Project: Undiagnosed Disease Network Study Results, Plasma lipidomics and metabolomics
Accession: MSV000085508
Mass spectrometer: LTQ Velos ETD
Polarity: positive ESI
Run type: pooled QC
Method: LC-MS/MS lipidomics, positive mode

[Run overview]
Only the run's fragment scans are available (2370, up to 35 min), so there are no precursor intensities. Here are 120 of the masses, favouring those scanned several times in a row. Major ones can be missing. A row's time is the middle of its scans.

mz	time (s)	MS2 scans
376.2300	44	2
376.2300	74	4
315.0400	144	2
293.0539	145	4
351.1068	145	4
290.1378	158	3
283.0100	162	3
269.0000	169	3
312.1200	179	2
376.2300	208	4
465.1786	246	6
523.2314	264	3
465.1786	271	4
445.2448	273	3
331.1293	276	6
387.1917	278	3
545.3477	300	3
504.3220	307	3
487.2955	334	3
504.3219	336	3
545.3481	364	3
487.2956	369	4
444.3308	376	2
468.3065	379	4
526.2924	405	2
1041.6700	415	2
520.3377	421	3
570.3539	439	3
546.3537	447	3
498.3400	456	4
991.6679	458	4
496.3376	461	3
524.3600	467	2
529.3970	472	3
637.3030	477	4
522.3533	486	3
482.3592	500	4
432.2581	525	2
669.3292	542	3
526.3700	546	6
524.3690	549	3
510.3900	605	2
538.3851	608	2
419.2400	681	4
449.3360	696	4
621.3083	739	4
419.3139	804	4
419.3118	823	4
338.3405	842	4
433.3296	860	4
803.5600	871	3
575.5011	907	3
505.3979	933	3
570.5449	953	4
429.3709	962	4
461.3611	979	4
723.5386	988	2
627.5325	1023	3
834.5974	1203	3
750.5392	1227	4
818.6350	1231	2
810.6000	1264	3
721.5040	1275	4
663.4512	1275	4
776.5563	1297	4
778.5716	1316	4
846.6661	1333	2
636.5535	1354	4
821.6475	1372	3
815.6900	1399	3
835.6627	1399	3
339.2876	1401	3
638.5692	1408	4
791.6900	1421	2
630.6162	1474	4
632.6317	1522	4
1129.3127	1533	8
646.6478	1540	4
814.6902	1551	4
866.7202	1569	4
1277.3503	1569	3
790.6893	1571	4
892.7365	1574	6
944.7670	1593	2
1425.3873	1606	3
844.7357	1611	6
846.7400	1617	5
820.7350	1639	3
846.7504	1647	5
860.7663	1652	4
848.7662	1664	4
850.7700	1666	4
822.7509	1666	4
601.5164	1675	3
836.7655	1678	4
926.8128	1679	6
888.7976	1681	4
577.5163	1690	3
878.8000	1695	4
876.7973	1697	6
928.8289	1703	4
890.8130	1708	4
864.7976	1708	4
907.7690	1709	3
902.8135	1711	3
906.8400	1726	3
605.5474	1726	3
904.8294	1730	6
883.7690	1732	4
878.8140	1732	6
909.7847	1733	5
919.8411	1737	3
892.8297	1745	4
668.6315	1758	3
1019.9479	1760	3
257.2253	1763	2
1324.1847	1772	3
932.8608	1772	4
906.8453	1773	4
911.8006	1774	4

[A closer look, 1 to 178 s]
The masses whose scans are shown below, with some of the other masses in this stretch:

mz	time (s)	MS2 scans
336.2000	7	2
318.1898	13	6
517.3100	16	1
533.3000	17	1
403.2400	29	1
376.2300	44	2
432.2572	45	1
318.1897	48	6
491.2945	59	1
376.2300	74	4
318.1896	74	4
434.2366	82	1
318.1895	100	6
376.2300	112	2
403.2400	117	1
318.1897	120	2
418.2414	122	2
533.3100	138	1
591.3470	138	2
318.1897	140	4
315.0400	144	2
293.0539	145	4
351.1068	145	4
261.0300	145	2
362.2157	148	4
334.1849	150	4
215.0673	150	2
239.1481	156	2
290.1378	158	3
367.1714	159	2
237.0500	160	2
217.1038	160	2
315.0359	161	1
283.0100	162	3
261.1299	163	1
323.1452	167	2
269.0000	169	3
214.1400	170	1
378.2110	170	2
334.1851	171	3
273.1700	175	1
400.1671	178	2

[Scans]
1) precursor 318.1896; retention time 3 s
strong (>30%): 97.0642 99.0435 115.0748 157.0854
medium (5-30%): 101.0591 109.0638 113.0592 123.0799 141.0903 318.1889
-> C15H28NO6+; most likely C15H24O6 as [M+NH4]+. No structure assigned.
Assigned peaks:
97.0642 = C6H9O+
99.0435 = C5H7O2+
101.0591 = C5H9O2+
109.0638 = C7H9O+
113.0592 = C6H9O2+
115.0748 = C6H11O2+
123.0799 = C8H11O+
141.0903 = C8H13O2+
157.0854 = C8H13O3+
318.1889 = C15H28NO6+ (precursor)

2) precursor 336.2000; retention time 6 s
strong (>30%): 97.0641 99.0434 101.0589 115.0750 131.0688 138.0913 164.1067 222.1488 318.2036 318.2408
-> Composition C15H30NO7+; not identified further. This ion alone may not settle the call.
Assigned peaks:
97.0641 = C6H9O+
99.0434 = C5H7O2+
101.0589 = C5H9O2+
115.0750 = C6H11O2+
138.0913 = C8H12NO+
164.1067 = C10H14NO+
222.1488 = C13H20NO2+

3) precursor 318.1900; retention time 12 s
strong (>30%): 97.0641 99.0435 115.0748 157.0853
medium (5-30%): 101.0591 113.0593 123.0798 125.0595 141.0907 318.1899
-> C15H28NO6+; most likely C15H24O6 as [M+NH4]+. No structure assigned.
Assigned peaks:
97.0641 = C6H9O+
99.0435 = C5H7O2+
101.0591 = C5H9O2+
113.0593 = C6H9O2+
115.0748 = C6H11O2+
123.0798 = C8H11O+
125.0595 = C7H9O2+
141.0907 = C8H13O2+
157.0853 = C8H13O3+
318.1899 = C15H28NO6+ (precursor)

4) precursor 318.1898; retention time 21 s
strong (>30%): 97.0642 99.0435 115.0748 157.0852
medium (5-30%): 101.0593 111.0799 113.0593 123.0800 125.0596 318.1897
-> C15H28NO6+; most likely C15H24O6 as [M+NH4]+. No structure assigned.
Assigned peaks:
97.0642 = C6H9O+
99.0435 = C5H7O2+
101.0593 = C5H9O2+
111.0799 = C7H11O+
113.0593 = C6H9O2+
115.0748 = C6H11O2+
123.0800 = C8H11O+
125.0596 = C7H9O2+
157.0852 = C8H13O3+
318.1897 = C15H28NO6+ (precursor)

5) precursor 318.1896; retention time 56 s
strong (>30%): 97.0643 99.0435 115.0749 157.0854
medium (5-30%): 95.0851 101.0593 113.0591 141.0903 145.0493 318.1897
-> C15H28NO6+; most likely C15H24O6 as [M+NH4]+. No structure assigned.
Assigned peaks:
95.0851 = C7H11+
97.0643 = C6H9O+
99.0435 = C5H7O2+
101.0593 = C5H9O2+
113.0591 = C6H9O2+
115.0749 = C6H11O2+
141.0903 = C8H13O2+
145.0493 = C6H9O4+
157.0854 = C8H13O3+
318.1897 = C15H28NO6+ (precursor)

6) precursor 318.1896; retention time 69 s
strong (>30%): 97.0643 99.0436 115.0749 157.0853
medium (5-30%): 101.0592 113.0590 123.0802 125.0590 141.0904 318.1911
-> Composition C15H28NO6+; not identified further.
Assigned peaks:
97.0643 = C6H9O+
99.0436 = C5H7O2+
101.0592 = C5H9O2+
113.0590 = C6H9O2+
115.0749 = C6H11O2+
123.0802 = C8H11O+
125.0590 = C7H9O2+
141.0904 = C8H13O2+
157.0853 = C8H13O3+
318.1911 = C15H28NO6+ (precursor)

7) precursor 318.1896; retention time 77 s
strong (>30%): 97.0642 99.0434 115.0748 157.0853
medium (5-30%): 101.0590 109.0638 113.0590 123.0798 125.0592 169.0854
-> Composition C15H28NO6+; not identified further.
Assigned peaks:
97.0642 = C6H9O+
99.0434 = C5H7O2+
101.0590 = C5H9O2+
109.0638 = C7H9O+
113.0590 = C6H9O2+
115.0748 = C6H11O2+
123.0798 = C8H11O+
125.0592 = C7H9O2+
157.0853 = C8H13O3+
169.0854 = C9H13O3+

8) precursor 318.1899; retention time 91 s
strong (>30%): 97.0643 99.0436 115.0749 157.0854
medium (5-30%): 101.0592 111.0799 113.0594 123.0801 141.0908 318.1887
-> Composition C15H28NO6+; not identified further.
Assigned peaks:
97.0643 = C6H9O+
99.0436 = C5H7O2+
101.0592 = C5H9O2+
111.0799 = C7H11O+
113.0594 = C6H9O2+
115.0749 = C6H11O2+
123.0801 = C8H11O+
141.0908 = C8H13O2+
157.0854 = C8H13O3+
318.1887 = C15H28NO6+ (precursor)

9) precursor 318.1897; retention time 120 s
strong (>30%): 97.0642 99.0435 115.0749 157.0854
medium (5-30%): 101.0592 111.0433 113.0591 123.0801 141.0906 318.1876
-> Composition C15H28NO6+; not identified further.
Assigned peaks:
97.0642 = C6H9O+
99.0435 = C5H7O2+
101.0592 = C5H9O2+
111.0433 = C6H7O2+
113.0591 = C6H9O2+
115.0749 = C6H11O2+
123.0801 = C8H11O+
141.0906 = C8H13O2+
157.0854 = C8H13O3+
318.1876 = C15H28NO6+ (precursor)

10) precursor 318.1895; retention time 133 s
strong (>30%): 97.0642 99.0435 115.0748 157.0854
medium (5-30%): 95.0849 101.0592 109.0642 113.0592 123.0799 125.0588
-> C15H28NO6+; most likely C15H24O6 as [M+NH4]+. No structure assigned.
Assigned peaks:
95.0849 = C7H11+
97.0642 = C6H9O+
99.0435 = C5H7O2+
101.0592 = C5H9O2+
109.0642 = C7H9O+
113.0592 = C6H9O2+
115.0748 = C6H11O2+
123.0799 = C8H11O+
125.0588 = C7H9O2+
157.0854 = C8H13O3+
Structure candidates for C15H24O6 [M+NH4]+, most likely first:
0.11 CC=COC1C(C2COC(C)(C)O2)OC2OC(C)(C)OC21
0.89 not listed

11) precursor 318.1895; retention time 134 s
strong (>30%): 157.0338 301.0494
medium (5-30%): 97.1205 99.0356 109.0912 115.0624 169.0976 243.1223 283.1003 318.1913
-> Composition C15H28NO6+; not identified further. A better scan would help confirm this. Much of the strong signal is not assigned to this ion.

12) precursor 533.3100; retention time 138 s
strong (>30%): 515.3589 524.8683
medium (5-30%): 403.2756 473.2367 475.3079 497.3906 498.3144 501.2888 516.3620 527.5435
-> Tentative composition C30H45O8+. A better scan would help confirm this. Much of the strong signal is not assigned to this ion.

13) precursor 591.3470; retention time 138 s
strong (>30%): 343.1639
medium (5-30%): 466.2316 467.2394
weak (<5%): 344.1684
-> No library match. No formula scored well.

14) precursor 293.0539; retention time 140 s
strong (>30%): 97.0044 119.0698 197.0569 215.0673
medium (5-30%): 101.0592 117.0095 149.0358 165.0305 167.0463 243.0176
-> Reads as inorganic or metal-containing ion. A better scan would help confirm this.

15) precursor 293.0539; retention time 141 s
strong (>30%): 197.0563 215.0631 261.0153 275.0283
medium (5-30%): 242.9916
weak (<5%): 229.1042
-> Reads as inorganic or metal-containing ion. A better scan would help confirm this.

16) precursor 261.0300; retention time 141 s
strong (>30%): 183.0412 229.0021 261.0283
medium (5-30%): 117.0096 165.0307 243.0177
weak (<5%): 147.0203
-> Reads as metal adduct ion.

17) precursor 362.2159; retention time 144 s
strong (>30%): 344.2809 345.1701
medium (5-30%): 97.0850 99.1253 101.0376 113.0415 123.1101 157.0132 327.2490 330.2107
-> Composition C17H32NO7+; not identified further. A better scan would help confirm this. Much of the strong signal is not assigned to this ion.

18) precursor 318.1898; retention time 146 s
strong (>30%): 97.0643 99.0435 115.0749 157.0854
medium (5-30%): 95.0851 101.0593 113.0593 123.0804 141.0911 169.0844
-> C15H28NO6+; most likely C15H24O6 as [M+NH4]+. No structure assigned.
Assigned peaks:
95.0851 = C7H11+
97.0643 = C6H9O+
99.0435 = C5H7O2+
101.0593 = C5H9O2+
113.0593 = C6H9O2+
115.0749 = C6H11O2+
123.0804 = C8H11O+
141.0911 = C8H13O2+
157.0854 = C8H13O3+

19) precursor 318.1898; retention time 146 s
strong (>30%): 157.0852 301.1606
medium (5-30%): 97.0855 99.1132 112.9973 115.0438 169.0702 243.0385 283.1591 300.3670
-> Composition C15H28NO6+; not identified further. A better scan would help confirm this.

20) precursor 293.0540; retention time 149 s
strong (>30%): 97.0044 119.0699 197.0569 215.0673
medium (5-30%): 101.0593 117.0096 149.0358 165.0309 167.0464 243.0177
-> Reads as inorganic or metal-containing ion. A better scan would help confirm this.

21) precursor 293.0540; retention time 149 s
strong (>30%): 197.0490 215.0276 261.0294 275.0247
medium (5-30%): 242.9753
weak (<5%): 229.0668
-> Reads as inorganic or metal-containing ion. A better scan would help confirm this.

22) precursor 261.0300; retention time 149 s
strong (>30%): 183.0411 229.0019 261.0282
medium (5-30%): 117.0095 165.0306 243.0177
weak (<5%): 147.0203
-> Reads as metal adduct ion.

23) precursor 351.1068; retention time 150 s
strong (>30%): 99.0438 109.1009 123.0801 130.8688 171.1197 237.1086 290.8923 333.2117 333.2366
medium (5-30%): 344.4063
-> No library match. No formula scored well. Fragments with one fitting formula: 123.0801 C8H11O+, 109.1009 C8H13+, 99.0438 C5H7O2+.

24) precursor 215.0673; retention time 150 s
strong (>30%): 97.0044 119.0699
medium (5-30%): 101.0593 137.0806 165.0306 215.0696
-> Tentative composition C6H16O6P+. Likely class: Organic phosphonic acids and derivatives.
Assigned peaks:
97.0044 = CH6O3P+
101.0593 = C5H9O2+
119.0699 = C5H11O3+
165.0306 = C5H10O4P+
215.0696 = C6H16O6P+ (precursor)

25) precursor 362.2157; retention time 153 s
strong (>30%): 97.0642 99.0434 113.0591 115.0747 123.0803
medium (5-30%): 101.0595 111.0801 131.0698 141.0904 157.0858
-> C17H32NO7+; most likely C17H28O7 as [M+NH4]+. No structure assigned.
Assigned peaks:
97.0642 = C6H9O+
99.0434 = C5H7O2+
101.0595 = C5H9O2+
111.0801 = C7H11O+
113.0591 = C6H9O2+
115.0747 = C6H11O2+
123.0803 = C8H11O+
131.0698 = C6H11O3+
141.0904 = C8H13O2+
157.0858 = C8H13O3+

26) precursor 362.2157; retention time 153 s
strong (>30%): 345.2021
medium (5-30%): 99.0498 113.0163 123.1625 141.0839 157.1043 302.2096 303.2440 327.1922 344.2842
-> Composition C17H32NO7+; not identified further. A better scan would help confirm this.

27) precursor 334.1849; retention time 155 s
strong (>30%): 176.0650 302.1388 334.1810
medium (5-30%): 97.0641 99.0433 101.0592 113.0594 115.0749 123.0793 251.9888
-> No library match. No formula scored well. Fragments with one fitting formula: 115.0749 C6H11O2+, 113.0594 C6H9O2+, 101.0592 C5H9O2+.

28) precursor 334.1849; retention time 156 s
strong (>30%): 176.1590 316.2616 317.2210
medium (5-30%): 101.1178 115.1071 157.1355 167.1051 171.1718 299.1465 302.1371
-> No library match. No formula scored well.

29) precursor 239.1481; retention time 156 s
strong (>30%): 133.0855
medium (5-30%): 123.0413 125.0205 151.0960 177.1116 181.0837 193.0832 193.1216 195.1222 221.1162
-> Likely pentaethylene glycol, OCCOCCOCCOCCOCCO (C10H22O6, [M+H]+). Likely class: Organooxygen compounds.
Assigned peaks:
133.0855 = C6H13O3+ (*CCOCCOCCO)
151.0960 = C6H15O4+ (*OCCOCCOCCO)
177.1116 = C8H17O4+ (*CCOCCOCCOCCO)
195.1222 = C8H19O5+
Structure candidates for C10H22O6 [M+H]+, most likely first:
0.87 pentaethylene glycol, OCCOCCOCCOCCOCCO
0.13 not listed

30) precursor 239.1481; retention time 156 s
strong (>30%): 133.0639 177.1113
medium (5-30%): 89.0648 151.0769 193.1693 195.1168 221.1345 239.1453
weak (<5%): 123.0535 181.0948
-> Composition C10H23O6+; not identified further. A better scan would help confirm this. Much of the strong signal is not assigned to this ion.

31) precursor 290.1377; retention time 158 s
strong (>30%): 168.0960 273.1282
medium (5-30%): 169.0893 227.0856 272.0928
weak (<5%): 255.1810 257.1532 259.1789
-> Tentative composition C16H20NO4+. A better scan would help confirm this.

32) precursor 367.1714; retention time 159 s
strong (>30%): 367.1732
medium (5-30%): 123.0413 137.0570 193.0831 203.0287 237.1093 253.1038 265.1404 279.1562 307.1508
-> Tentative composition C17H28NaO7+.
Assigned peaks:
123.0413 = C5H8NaO2+
137.0570 = C6H10NaO2+
193.0831 = C9H14NaO3+
237.1093 = C11H18NaO4+
253.1038 = C11H18NaO5+
265.1404 = C13H22NaO4+
279.1562 = C14H24NaO4+
307.1508 = C15H24NaO5+
367.1732 = C17H28NaO7+ (precursor)

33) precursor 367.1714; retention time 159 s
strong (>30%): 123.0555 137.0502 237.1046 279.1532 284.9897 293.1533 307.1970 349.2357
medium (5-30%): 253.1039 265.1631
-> Tentative composition C17H28NaO7+. A better scan would help confirm this. Much of the strong signal is not assigned to this ion.

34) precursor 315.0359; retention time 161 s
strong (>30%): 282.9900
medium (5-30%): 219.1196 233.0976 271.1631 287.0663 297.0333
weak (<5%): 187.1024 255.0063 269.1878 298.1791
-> Reads as inorganic or metal-containing ion. A better scan would help confirm this.

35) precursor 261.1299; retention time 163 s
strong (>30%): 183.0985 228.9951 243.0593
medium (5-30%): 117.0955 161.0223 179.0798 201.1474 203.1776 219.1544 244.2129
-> Composition C10H22NaO6+; not identified further. This ion alone may not settle the call.

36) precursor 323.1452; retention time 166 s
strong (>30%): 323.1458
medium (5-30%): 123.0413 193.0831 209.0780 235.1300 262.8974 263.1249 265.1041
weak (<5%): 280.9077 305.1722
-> C15H24NaO6+; most likely C15H24O6 as [M+Na]+. No structure assigned.
Assigned peaks:
123.0413 = C5H8NaO2+
193.0831 = C9H14NaO3+
209.0780 = C9H14NaO4+
235.1300 = C12H20NaO3+
263.1249 = C13H20NaO4+
265.1041 = C12H18NaO5+
323.1458 = C15H24NaO6+ (precursor)

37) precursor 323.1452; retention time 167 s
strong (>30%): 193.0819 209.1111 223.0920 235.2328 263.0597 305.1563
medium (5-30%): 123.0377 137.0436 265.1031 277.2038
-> Tentative composition C15H24NaO6+. A better scan would help confirm this.

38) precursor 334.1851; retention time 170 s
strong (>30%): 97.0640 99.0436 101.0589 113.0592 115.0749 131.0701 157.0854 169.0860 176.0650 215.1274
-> C15H28NO7+; most likely C15H24O7 as [M+NH4]+. No structure assigned. A better scan would help confirm this.
Assigned peaks:
97.0640 = C6H9O+
99.0436 = C5H7O2+
101.0589 = C5H9O2+
113.0592 = C6H9O2+
115.0749 = C6H11O2+
131.0701 = C6H11O3+
157.0854 = C8H13O3+
169.0860 = C9H13O3+
215.1274 = C11H19O4+

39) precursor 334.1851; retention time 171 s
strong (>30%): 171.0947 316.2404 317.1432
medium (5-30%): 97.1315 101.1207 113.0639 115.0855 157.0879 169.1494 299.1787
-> Composition C15H28NO7+; not identified further. A better scan would help confirm this.

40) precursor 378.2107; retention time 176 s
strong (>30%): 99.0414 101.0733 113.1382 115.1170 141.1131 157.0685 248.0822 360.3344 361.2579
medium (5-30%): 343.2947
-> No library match. No formula scored well. Fragments with one fitting formula: 141.1131 C6H13N4+.

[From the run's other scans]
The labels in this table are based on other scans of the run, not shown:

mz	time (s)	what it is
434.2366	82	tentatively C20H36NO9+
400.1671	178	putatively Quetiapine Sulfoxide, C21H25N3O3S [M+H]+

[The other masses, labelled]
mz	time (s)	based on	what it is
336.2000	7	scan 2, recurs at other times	probably C15H30NO7+ (perhaps background, or a peak's tail)
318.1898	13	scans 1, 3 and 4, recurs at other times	probably C15H24O6 [M+NH4]+ (perhaps background, or a peak's tail)
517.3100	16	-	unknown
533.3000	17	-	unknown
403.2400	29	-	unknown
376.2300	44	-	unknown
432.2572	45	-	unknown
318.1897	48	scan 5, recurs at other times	probably C15H24O6 [M+NH4]+ (perhaps background, or a peak's tail)
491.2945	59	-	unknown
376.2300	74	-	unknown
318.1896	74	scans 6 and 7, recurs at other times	C15H28NO6+ (perhaps background, or a peak's tail)
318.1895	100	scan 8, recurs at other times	C15H28NO6+ (perhaps background, or a peak's tail)
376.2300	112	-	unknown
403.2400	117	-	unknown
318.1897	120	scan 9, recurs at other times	C15H28NO6+ (perhaps background, or a peak's tail)
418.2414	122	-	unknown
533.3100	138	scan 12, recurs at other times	tentatively C30H45O8+ (the spectrum may be mixed) (perhaps background, or a peak's tail)
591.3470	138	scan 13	unknown
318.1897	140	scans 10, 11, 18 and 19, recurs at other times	probably C15H24O6 [M+NH4]+ (perhaps background, or a peak's tail)
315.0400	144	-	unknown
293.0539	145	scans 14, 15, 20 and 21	probably an inorganic or metal-containing ion
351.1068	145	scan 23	unknown
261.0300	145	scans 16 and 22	probably a metal adduct ion
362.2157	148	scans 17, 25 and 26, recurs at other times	probably C17H28O7 [M+NH4]+ (perhaps background, or a peak's tail)
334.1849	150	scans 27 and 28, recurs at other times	unknown (perhaps background, or a peak's tail)
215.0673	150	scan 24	tentatively C6H16O6P+
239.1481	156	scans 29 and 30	likely pentaethylene glycol, C10H22O6 [M+H]+, usually a lab contaminant
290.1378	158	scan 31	tentatively C16H20NO4+
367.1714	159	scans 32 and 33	tentatively C17H28NaO7+
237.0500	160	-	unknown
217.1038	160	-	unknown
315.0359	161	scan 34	probably an inorganic or metal-containing ion
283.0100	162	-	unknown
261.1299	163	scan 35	probably C10H22NaO6+
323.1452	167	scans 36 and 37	probably C15H24O6 [M+Na]+
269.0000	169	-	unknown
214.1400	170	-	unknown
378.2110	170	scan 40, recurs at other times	unknown (perhaps background, or a peak's tail)
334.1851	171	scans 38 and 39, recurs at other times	probably C15H24O7 [M+NH4]+ (perhaps background, or a peak's tail)
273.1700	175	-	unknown